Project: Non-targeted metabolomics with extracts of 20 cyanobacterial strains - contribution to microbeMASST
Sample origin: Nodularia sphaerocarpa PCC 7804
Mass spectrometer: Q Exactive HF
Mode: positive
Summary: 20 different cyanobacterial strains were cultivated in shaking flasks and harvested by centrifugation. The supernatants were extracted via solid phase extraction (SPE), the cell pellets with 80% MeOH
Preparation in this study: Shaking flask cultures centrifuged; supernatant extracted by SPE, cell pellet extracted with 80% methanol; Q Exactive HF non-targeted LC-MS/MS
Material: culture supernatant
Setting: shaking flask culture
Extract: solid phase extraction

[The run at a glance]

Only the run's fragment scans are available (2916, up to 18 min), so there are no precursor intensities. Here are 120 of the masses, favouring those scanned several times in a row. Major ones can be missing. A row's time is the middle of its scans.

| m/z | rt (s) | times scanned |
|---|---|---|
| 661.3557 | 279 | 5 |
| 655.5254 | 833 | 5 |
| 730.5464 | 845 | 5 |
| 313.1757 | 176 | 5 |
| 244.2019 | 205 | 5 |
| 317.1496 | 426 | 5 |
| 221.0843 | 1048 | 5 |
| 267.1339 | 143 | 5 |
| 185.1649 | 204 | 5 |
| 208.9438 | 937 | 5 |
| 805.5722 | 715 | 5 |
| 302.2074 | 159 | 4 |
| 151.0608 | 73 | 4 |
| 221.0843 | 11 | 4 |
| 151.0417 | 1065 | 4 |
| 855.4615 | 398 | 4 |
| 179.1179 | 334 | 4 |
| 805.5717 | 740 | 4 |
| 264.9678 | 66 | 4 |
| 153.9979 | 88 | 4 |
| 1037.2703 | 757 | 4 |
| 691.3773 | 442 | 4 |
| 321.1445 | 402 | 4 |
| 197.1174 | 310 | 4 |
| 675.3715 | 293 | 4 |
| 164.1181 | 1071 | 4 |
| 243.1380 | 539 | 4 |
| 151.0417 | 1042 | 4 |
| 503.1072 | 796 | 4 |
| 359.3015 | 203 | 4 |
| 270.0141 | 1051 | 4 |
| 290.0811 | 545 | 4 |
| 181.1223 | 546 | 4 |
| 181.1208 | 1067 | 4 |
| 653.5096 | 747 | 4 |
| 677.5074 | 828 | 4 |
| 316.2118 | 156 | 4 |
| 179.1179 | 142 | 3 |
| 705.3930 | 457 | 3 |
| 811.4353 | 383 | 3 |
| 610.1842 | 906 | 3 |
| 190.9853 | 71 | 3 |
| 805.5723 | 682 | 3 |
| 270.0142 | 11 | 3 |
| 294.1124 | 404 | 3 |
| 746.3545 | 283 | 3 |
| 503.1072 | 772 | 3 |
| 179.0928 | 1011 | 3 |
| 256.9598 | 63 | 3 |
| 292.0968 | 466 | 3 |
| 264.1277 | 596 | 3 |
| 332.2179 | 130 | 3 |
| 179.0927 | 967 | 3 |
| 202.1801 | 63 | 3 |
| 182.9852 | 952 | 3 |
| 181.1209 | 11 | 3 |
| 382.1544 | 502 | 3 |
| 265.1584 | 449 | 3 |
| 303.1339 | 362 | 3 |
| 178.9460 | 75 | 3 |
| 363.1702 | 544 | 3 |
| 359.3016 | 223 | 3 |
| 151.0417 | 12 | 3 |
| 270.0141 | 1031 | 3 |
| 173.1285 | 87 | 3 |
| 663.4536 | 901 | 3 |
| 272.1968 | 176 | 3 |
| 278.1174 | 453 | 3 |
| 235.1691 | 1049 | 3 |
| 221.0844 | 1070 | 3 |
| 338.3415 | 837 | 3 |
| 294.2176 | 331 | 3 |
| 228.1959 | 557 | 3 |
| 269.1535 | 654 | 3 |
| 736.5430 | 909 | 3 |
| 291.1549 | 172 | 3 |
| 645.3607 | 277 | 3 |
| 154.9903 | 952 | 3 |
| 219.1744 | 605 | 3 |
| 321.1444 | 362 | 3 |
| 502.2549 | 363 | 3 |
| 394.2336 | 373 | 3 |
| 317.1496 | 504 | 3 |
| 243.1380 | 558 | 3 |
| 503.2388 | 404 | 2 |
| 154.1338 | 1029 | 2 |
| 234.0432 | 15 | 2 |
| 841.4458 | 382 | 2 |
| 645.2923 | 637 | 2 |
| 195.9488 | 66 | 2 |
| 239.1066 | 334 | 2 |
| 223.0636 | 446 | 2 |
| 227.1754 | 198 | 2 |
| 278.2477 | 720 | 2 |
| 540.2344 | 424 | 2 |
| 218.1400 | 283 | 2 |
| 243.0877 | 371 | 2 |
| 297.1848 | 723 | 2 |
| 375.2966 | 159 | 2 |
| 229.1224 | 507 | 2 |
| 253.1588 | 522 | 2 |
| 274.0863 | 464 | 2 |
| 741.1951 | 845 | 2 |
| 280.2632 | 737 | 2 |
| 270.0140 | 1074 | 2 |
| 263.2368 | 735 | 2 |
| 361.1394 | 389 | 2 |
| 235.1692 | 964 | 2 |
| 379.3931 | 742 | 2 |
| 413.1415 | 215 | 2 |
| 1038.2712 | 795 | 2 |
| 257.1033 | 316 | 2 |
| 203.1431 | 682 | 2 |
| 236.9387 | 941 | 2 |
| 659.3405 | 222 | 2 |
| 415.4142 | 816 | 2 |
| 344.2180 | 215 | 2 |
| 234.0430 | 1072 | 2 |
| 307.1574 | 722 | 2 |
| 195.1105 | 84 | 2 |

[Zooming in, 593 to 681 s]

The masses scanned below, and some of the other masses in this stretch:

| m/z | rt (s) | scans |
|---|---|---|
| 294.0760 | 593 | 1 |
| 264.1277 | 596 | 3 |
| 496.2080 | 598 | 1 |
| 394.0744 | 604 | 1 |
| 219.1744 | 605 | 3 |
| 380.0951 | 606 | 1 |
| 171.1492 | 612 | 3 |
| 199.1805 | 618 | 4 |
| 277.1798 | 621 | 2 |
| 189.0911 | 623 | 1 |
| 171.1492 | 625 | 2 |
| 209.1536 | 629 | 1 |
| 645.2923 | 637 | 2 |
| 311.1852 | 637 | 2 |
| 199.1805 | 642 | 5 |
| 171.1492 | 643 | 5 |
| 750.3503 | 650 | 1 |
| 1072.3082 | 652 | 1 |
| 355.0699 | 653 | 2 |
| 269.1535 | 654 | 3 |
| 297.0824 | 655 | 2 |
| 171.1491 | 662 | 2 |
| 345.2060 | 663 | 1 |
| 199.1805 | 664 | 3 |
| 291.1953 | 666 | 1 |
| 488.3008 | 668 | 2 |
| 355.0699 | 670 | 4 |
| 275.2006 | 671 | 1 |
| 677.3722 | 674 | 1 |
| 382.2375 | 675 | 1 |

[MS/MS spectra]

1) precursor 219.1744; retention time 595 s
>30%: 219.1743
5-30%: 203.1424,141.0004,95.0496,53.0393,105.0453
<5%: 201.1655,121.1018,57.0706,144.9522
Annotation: The ion is C15H23O+. A better scan would help confirm this.

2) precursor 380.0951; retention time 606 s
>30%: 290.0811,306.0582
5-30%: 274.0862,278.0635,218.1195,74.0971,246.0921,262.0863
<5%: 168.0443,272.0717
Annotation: Candidate ion formulas, none certain: C21H18NO4S+, score 0.89. If C21H18NO4S+: assigned product ions: 306.0582 C18H12NO2S+, 290.0811 C18H12NO3+, 278.0635 C17H12NOS+, 274.0862 C18H12NO2+, 262.0863 C17H12NO2+, 246.0921 C17H12NO+.

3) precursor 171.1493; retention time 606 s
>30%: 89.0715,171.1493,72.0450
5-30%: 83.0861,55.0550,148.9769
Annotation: Likely formula C9H18N2O ([M+H]+, ion C9H19N2O+). (p = 0.91).
Structure candidates for C9H18N2O [M+H]+, most likely first:
- 3-Cyclohexyl-1,1-dimethylurea, CN(C)C(=O)NC1CCCCC1 (0.28)
- other (0.72)
Fragment ions:
- m/z 55.0550 C4H7+
- m/z 72.0450 C3H6NO+
- m/z 83.0861 C6H11+
- m/z 89.0715 C3H9N2O+
- m/z 171.1493 precursor

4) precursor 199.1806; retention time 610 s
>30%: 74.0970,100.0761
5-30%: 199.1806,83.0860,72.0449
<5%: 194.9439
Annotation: Likely formula C11H22N2O ([M+H]+, ion C11H23N2O+). (p = 0.96). Class: Organic carbonic acids and derivatives.
Structure candidates for C11H22N2O [M+H]+, most likely first:
- 3-cyclohexyl-1,1-diethylurea, CCN(CC)C(=O)NC1CCCCC1 (0.20)
- other (0.80)
Fragment ions:
- m/z 72.0449 C3H6NO+
- m/z 74.0970 C4H12N+
- m/z 83.0860 C6H11+
- m/z 100.0761 C5H10NO+
- m/z 199.1806 precursor

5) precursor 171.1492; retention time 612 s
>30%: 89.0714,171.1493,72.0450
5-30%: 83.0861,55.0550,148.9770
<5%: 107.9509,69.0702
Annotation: Likely formula C9H18N2O ([M+H]+, ion C9H19N2O+). (p = 0.90).
Structure candidates for C9H18N2O [M+H]+, most likely first:
- 3-Cyclohexyl-1,1-dimethylurea, CN(C)C(=O)NC1CCCCC1 (0.28)
- other (0.72)
Fragment ions:
- m/z 55.0550 C4H7+
- m/z 72.0450 C3H6NO+
- m/z 83.0861 C6H11+
- m/z 89.0714 C3H9N2O+
- m/z 171.1493 precursor

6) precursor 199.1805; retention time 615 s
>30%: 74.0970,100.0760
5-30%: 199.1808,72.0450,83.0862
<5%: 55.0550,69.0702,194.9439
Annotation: Likely formula C11H22N2O ([M+H]+, ion C11H23N2O+). (p = 0.96). Class: Organic carbonic acids and derivatives.
Structure candidates for C11H22N2O [M+H]+, most likely first:
- 3-cyclohexyl-1,1-diethylurea, CCN(CC)C(=O)NC1CCCCC1 (0.20)
- other (0.80)
Fragment ions:
- m/z 72.0450 C3H6NO+
- m/z 74.0970 C4H12N+
- m/z 83.0862 C6H11+
- m/z 100.0760 C5H10NO+
- m/z 199.1808 precursor

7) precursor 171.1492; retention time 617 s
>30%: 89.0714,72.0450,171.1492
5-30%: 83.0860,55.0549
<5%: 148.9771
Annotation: Likely formula C9H18N2O ([M+H]+, ion C9H19N2O+). (p = 0.91).
Structure candidates for C9H18N2O [M+H]+, most likely first:
- 3-Cyclohexyl-1,1-dimethylurea, CN(C)C(=O)NC1CCCCC1 (0.28)
- other (0.72)
Fragment ions:
- m/z 55.0549 C4H7+
- m/z 72.0450 C3H6NO+
- m/z 83.0860 C6H11+
- m/z 89.0714 C3H9N2O+
- m/z 171.1492 precursor

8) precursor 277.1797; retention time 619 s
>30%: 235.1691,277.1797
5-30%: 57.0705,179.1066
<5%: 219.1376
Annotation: Tentatively (2,6-ditert-butyl-4-formylphenyl) acetate, CC(=O)Oc1c(C(C)(C)C)cc(C=O)cc1C(C)(C)C or a related isomer (C17H24O3, [M+H]+). (p = 0.51).
Structure candidates for C17H24O3 [M+H]+, most likely first:
- (2,6-ditert-butyl-4-formylphenyl) acetate, CC(=O)Oc1c(C(C)(C)C)cc(C=O)cc1C(C)(C)C (0.23)
- (2,4-ditert-butyl-6-formylphenyl) acetate, CC(=O)Oc1c(C=O)cc(C(C)(C)C)cc1C(C)(C)C (0.05)
- (3,6-ditert-butyl-2-formylphenyl) acetate, CC(=O)Oc1c(C(C)(C)C)ccc(C(C)(C)C)c1C=O (0.03)
- CC(=O)OC=C1C=C(C(C)(C)C)C(=O)C(C(C)(C)C)=C1 (0.03)
- other (0.66)
Fragment ions:
- m/z 57.0705 C4H9+
- m/z 179.1066 C11H15O2+
- m/z 235.1691 C15H23O2+
- m/z 277.1797 precursor

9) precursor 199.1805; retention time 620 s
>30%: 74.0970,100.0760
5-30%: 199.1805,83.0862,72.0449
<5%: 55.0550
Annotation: Likely formula C11H22N2O ([M+H]+, ion C11H23N2O+). (p = 0.96). Class: Organic carbonic acids and derivatives.
Structure candidates for C11H22N2O [M+H]+, most likely first:
- 3-cyclohexyl-1,1-diethylurea, CCN(CC)C(=O)NC1CCCCC1 (0.20)
- other (0.80)
Fragment ions:
- m/z 72.0449 C3H6NO+
- m/z 74.0970 C4H12N+
- m/z 83.0862 C6H11+
- m/z 100.0760 C5H10NO+
- m/z 199.1805 precursor

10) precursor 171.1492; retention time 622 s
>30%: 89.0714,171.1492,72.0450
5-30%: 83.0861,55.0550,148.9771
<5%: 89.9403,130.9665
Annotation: Likely formula C9H18N2O ([M+H]+, ion C9H19N2O+). (p = 0.91).
Structure candidates for C9H18N2O [M+H]+, most likely first:
- 3-Cyclohexyl-1,1-dimethylurea, CN(C)C(=O)NC1CCCCC1 (0.28)
- other (0.72)
Fragment ions:
- m/z 55.0550 C4H7+
- m/z 72.0450 C3H6NO+
- m/z 83.0861 C6H11+
- m/z 89.0714 C3H9N2O+
- m/z 171.1492 precursor

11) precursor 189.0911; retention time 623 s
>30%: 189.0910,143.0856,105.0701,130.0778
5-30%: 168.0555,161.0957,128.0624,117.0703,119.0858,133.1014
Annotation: The ion is C12H13O2+. (p = 1.00).
Fragment ions:
- m/z 105.0701 C8H9+
- m/z 117.0703 C9H9+
- m/z 119.0858 C9H11+
- m/z 128.0624 C10H8+•
- m/z 130.0778 C10H10+•
- m/z 133.1014 C10H13+
- m/z 143.0856 C11H11+
- m/z 161.0957 C11H13O+
- m/z 189.0910 precursor

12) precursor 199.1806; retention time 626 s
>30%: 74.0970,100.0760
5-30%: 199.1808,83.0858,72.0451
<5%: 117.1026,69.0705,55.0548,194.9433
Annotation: Likely formula C11H22N2O ([M+H]+, ion C11H23N2O+). (p = 0.96). Class: Organic carbonic acids and derivatives.
Structure candidates for C11H22N2O [M+H]+, most likely first:
- 3-cyclohexyl-1,1-diethylurea, CCN(CC)C(=O)NC1CCCCC1 (0.20)
- other (0.80)
Fragment ions:
- m/z 72.0451 C3H6NO+
- m/z 74.0970 C4H12N+
- m/z 83.0858 C6H11+
- m/z 100.0760 C5H10NO+
- m/z 199.1808 precursor

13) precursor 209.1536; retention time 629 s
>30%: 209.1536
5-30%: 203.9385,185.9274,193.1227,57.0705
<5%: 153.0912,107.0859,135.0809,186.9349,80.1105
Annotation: Reads as inorganic or metal-containing ion. (p = 0.80)

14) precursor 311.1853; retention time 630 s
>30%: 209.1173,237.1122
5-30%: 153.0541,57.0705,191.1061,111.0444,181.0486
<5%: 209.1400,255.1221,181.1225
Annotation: Likely formula C17H26O5 ([M+H]+, ion C17H27O5+). (p = 0.81).
Fragment ions:
- m/z 57.0705 C4H9+
- m/z 111.0444 C6H7O2+
- m/z 153.0541 C8H9O3+
- m/z 181.1225 C11H17O2+
- m/z 191.1061 C12H15O2+
- m/z 209.1173 C12H17O3+
- m/z 237.1122 C13H17O4+

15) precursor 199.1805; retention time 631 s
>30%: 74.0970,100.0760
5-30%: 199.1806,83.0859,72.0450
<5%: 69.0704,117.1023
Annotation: Likely formula C11H22N2O ([M+H]+, ion C11H23N2O+). (p = 0.96). Class: Organic carbonic acids and derivatives.
Structure candidates for C11H22N2O [M+H]+, most likely first:
- 3-cyclohexyl-1,1-diethylurea, CCN(CC)C(=O)NC1CCCCC1 (0.20)
- other (0.80)
Fragment ions:
- m/z 69.0704 C5H9+
- m/z 72.0450 C3H6NO+
- m/z 74.0970 C4H12N+
- m/z 83.0859 C6H11+
- m/z 100.0760 C5H10NO+
- m/z 199.1806 precursor

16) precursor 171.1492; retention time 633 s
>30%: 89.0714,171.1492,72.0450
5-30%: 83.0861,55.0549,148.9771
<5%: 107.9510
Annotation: Likely formula C9H18N2O ([M+H]+, ion C9H19N2O+). (p = 0.90).
Structure candidates for C9H18N2O [M+H]+, most likely first:
- 3-Cyclohexyl-1,1-dimethylurea, CN(C)C(=O)NC1CCCCC1 (0.28)
- other (0.72)
Fragment ions:
- m/z 55.0549 C4H7+
- m/z 72.0450 C3H6NO+
- m/z 83.0861 C6H11+
- m/z 89.0714 C3H9N2O+
- m/z 171.1492 precursor

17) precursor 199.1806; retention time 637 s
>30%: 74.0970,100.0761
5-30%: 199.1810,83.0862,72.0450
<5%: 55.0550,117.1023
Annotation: Likely formula C11H22N2O ([M+H]+, ion C11H23N2O+). (p = 0.96). Class: Organic carbonic acids and derivatives.
Structure candidates for C11H22N2O [M+H]+, most likely first:
- 3-cyclohexyl-1,1-diethylurea, CCN(CC)C(=O)NC1CCCCC1 (0.20)
- other (0.80)
Fragment ions:
- m/z 72.0450 C3H6NO+
- m/z 74.0970 C4H12N+
- m/z 83.0862 C6H11+
- m/z 100.0761 C5H10NO+
- m/z 199.1810 precursor

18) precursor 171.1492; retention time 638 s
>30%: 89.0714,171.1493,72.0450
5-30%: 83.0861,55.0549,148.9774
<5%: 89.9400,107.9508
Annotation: Likely formula C9H18N2O ([M+H]+, ion C9H19N2O+). (p = 0.90).
Structure candidates for C9H18N2O [M+H]+, most likely first:
- 3-Cyclohexyl-1,1-dimethylurea, CN(C)C(=O)NC1CCCCC1 (0.28)
- other (0.72)
Fragment ions:
- m/z 55.0549 C4H7+
- m/z 72.0450 C3H6NO+
- m/z 83.0861 C6H11+
- m/z 89.0714 C3H9N2O+
- m/z 171.1493 precursor

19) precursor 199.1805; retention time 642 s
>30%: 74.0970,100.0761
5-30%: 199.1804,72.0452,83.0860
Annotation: Likely formula C11H22N2O ([M+H]+, ion C11H23N2O+). (p = 0.96). Class: Organic carbonic acids and derivatives.
Structure candidates for C11H22N2O [M+H]+, most likely first:
- 3-cyclohexyl-1,1-diethylurea, CCN(CC)C(=O)NC1CCCCC1 (0.20)
- other (0.80)
Fragment ions:
- m/z 72.0452 C3H6NO+
- m/z 74.0970 C4H12N+
- m/z 83.0860 C6H11+
- m/z 100.0761 C5H10NO+
- m/z 199.1804 precursor

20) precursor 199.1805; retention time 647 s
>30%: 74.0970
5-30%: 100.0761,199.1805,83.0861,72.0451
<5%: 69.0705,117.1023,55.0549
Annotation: Likely formula C11H22N2O ([M+H]+, ion C11H23N2O+). (p = 0.96). Class: Organic carbonic acids and derivatives.
Structure candidates for C11H22N2O [M+H]+, most likely first:
- 3-cyclohexyl-1,1-diethylurea, CCN(CC)C(=O)NC1CCCCC1 (0.20)
- other (0.80)
Fragment ions:
- m/z 72.0451 C3H6NO+
- m/z 74.0970 C4H12N+
- m/z 83.0861 C6H11+
- m/z 100.0761 C5H10NO+
- m/z 199.1805 precursor

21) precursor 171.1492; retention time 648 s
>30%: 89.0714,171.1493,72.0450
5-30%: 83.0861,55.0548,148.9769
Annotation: Likely formula C9H18N2O ([M+H]+, ion C9H19N2O+). (p = 0.90).
Structure candidates for C9H18N2O [M+H]+, most likely first:
- 3-Cyclohexyl-1,1-dimethylurea, CN(C)C(=O)NC1CCCCC1 (0.28)
- other (0.72)
Fragment ions:
- m/z 55.0548 C4H7+
- m/z 72.0450 C3H6NO+
- m/z 83.0861 C6H11+
- m/z 89.0714 C3H9N2O+
- m/z 171.1493 precursor

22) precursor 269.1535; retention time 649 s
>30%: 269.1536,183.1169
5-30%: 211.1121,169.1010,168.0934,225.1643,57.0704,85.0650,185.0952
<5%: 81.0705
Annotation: The ion is C18H21O2+. (p = 0.97).
Fragment ions:
- m/z 57.0704 C4H9+
- m/z 81.0705 C6H9+
- m/z 85.0650 C5H9O+
- m/z 168.0934 C13H12+•
- m/z 169.1010 C13H13+
- m/z 183.1169 C14H15+
- m/z 211.1121 C15H15O+
- m/z 225.1643 C17H21+
- m/z 269.1536 precursor

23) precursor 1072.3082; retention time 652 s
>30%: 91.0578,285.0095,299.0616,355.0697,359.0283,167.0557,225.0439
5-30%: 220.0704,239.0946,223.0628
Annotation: Reads as siloxane background ion. (p = 0.95)

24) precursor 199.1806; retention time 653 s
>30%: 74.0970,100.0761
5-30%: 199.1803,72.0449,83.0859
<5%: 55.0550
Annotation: Likely formula C11H22N2O ([M+H]+, ion C11H23N2O+). (p = 0.96). Class: Organic carbonic acids and derivatives.
Structure candidates for C11H22N2O [M+H]+, most likely first:
- 3-cyclohexyl-1,1-diethylurea, CCN(CC)C(=O)NC1CCCCC1 (0.20)
- other (0.80)
Fragment ions:
- m/z 72.0449 C3H6NO+
- m/z 74.0970 C4H12N+
- m/z 83.0859 C6H11+
- m/z 100.0761 C5H10NO+
- m/z 199.1803 precursor

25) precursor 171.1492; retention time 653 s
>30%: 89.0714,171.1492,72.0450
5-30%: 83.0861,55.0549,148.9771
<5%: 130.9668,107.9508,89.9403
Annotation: Likely formula C9H18N2O ([M+H]+, ion C9H19N2O+). (p = 0.90).
Structure candidates for C9H18N2O [M+H]+, most likely first:
- 3-Cyclohexyl-1,1-dimethylurea, CN(C)C(=O)NC1CCCCC1 (0.28)
- other (0.72)
Fragment ions:
- m/z 55.0549 C4H7+
- m/z 72.0450 C3H6NO+
- m/z 83.0861 C6H11+
- m/z 89.0714 C3H9N2O+
- m/z 171.1492 precursor

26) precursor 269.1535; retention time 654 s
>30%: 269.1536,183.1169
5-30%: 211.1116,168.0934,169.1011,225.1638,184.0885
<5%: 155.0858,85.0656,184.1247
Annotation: The ion is C18H21O2+. (p = 0.97).
Fragment ions:
- m/z 85.0656 C5H9O+
- m/z 155.0858 C12H11+
- m/z 168.0934 C13H12+•
- m/z 169.1011 C13H13+
- m/z 183.1169 C14H15+
- m/z 184.0885 C13H12O+•
- m/z 211.1116 C15H15O+
- m/z 225.1638 C17H21+
- m/z 269.1536 precursor

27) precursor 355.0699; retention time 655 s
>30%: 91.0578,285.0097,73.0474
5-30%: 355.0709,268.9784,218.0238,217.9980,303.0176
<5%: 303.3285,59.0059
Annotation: Reads as siloxane background ion. (p = 0.95)

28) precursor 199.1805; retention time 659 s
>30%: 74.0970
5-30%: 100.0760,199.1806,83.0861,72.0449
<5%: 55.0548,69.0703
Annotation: Likely formula C11H22N2O ([M+H]+, ion C11H23N2O+). (p = 0.96). Class: Organic carbonic acids and derivatives.
Structure candidates for C11H22N2O [M+H]+, most likely first:
- 3-cyclohexyl-1,1-diethylurea, CCN(CC)C(=O)NC1CCCCC1 (0.20)
- other (0.80)
Fragment ions:
- m/z 72.0449 C3H6NO+
- m/z 74.0970 C4H12N+
- m/z 83.0861 C6H11+
- m/z 100.0760 C5H10NO+
- m/z 199.1806 precursor

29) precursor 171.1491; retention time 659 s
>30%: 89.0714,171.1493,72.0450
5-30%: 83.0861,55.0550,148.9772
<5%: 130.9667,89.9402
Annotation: Likely formula C9H18N2O ([M+H]+, ion C9H19N2O+). (p = 0.91).
Structure candidates for C9H18N2O [M+H]+, most likely first:
- 3-Cyclohexyl-1,1-dimethylurea, CN(C)C(=O)NC1CCCCC1 (0.28)
- other (0.72)
Fragment ions:
- m/z 55.0550 C4H7+
- m/z 72.0450 C3H6NO+
- m/z 83.0861 C6H11+
- m/z 89.0714 C3H9N2O+
- m/z 171.1493 precursor

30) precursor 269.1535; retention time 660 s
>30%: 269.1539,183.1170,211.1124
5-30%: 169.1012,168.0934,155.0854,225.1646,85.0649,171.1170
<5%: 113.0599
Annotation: The ion is C18H21O2+. (p = 0.97).
Fragment ions:
- m/z 85.0649 C5H9O+
- m/z 113.0599 C6H9O2+
- m/z 155.0854 C12H11+
- m/z 168.0934 C13H12+•
- m/z 169.1012 C13H13+
- m/z 171.1170 C13H15+
- m/z 183.1170 C14H15+
- m/z 211.1124 C15H15O+
- m/z 225.1646 C17H21+
- m/z 269.1539 precursor

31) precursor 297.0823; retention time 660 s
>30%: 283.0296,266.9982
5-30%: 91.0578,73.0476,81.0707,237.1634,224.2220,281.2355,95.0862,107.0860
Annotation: Fragments with one fitting formula: 95.0862 C7H11+.

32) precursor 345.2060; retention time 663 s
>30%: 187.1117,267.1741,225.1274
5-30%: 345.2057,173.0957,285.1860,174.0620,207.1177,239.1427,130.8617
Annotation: Likely formula C21H28O4 ([M+H]+, ion C21H29O4+). (p = 0.89).
Structure candidates for C21H28O4 [M+H]+, most likely first:
- COC(=O)C1(C)CCCC2(C)c3ccc(C(C)C)cc3C(=O)C(O)C12 (0.13)
- Methyl 15-hydroxy-7-oxodehydroabietate, COC(=O)C1(C)CCCC2(C)c3ccc(C(C)(C)O)cc3C(=O)CC12 (0.06)
- other (0.81)
Fragment ions:
- m/z 173.0957 C12H13O+
- m/z 187.1117 C13H15O+
- m/z 225.1274 C16H17O+
- m/z 239.1427 C17H19O+
- m/z 267.1741 C19H23O+
- m/z 285.1860 C19H25O2+
- m/z 345.2057 precursor

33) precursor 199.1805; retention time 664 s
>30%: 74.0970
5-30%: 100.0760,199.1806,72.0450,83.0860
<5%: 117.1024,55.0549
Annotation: Likely formula C11H22N2O ([M+H]+, ion C11H23N2O+). (p = 0.96). Class: Organic carbonic acids and derivatives.
Structure candidates for C11H22N2O [M+H]+, most likely first:
- 3-cyclohexyl-1,1-diethylurea, CCN(CC)C(=O)NC1CCCCC1 (0.20)
- other (0.80)
Fragment ions:
- m/z 72.0450 C3H6NO+
- m/z 74.0970 C4H12N+
- m/z 83.0860 C6H11+
- m/z 100.0760 C5H10NO+
- m/z 199.1806 precursor

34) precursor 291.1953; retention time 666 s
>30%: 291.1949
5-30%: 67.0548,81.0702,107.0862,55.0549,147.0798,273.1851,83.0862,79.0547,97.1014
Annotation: The ion is C18H27O3+. (p = 0.99).
Fragment ions:
- m/z 55.0549 C4H7+
- m/z 67.0548 C5H7+
- m/z 79.0547 C6H7+
- m/z 81.0702 C6H9+
- m/z 83.0862 C6H11+
- m/z 97.1014 C7H13+
- m/z 107.0862 C8H11+
- m/z 147.0798 C10H11O+
- m/z 273.1851 C18H25O2+
- m/z 291.1949 precursor

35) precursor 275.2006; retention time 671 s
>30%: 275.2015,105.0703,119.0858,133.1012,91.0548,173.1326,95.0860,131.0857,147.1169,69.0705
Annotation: The ion is C18H27O2+. (p = 1.00). Class: Fatty Acyls.
Fragment ions:
- m/z 69.0705 C5H9+
- m/z 91.0548 C7H7+
- m/z 95.0860 C7H11+
- m/z 105.0703 C8H9+
- m/z 119.0858 C9H11+
- m/z 131.0857 C10H11+
- m/z 133.1012 C10H13+
- m/z 147.1169 C11H15+
- m/z 173.1326 C13H17+
- m/z 275.2015 precursor

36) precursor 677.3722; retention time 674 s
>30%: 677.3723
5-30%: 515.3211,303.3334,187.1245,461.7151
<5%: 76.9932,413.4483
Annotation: Tentative composition C31H58NaO14+.

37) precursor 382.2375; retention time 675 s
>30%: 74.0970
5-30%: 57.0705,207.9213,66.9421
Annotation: Tentative composition C24H32NO3+. (p = 0.73).
Fragment ions:
- m/z 57.0705 C4H9+
- m/z 74.0970 C4H12N+

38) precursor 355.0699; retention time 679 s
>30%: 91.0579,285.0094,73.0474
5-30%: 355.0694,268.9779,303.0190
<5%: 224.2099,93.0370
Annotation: Reads as siloxane background ion. (p = 0.95)

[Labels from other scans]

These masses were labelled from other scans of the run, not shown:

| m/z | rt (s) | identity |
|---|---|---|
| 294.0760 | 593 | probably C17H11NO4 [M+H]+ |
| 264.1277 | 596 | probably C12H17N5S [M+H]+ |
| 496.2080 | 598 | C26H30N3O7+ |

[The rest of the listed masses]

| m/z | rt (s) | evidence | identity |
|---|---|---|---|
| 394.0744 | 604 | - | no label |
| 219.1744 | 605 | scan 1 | probably C15H23O+ |
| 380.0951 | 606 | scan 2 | no label |
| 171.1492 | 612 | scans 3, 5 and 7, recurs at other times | probably C9H18N2O [M+H]+ (perhaps background, or a peak's tail) |
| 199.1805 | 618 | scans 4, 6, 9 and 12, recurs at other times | probably C11H22N2O [M+H]+ (perhaps background, or a peak's tail) |
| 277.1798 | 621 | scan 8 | tentatively (2,6-ditert-butyl-4-formylphenyl) acetate or an isomer, C17H24O3 [M+H]+, usually a lab contaminant |
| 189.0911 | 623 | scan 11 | C12H13O2+ |
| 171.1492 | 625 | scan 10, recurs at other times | probably C9H18N2O [M+H]+ (perhaps background, or a peak's tail) |
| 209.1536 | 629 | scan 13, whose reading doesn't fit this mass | no label |
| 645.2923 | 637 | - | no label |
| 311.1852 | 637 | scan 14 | probably C17H26O5 [M+H]+ |
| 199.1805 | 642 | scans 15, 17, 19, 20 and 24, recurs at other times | probably C11H22N2O [M+H]+ (perhaps background, or a peak's tail) |
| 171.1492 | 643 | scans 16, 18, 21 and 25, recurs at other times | probably C9H18N2O [M+H]+ (perhaps background, or a peak's tail) |
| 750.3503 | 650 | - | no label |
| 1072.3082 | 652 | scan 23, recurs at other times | probably a siloxane background ion (perhaps background, or a peak's tail) |
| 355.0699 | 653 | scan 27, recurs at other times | probably a siloxane background ion (perhaps background, or a peak's tail) |
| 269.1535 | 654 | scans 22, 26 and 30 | C18H21O2+ |
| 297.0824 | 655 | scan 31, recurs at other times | no label (perhaps background, or a peak's tail) |
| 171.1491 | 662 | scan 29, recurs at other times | probably C9H18N2O [M+H]+ (perhaps background, or a peak's tail) |
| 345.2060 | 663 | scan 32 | probably C21H28O4 [M+H]+ |
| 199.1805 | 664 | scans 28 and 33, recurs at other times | probably C11H22N2O [M+H]+ (perhaps background, or a peak's tail) |
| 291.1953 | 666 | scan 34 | C18H27O3+ |
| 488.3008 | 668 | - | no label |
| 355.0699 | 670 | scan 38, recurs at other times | probably a siloxane background ion (perhaps background, or a peak's tail) |
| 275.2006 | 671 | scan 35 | C18H27O2+ |
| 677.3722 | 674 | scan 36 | tentatively C31H58NaO14+ |
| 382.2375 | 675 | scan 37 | tentatively C24H32NO3+ |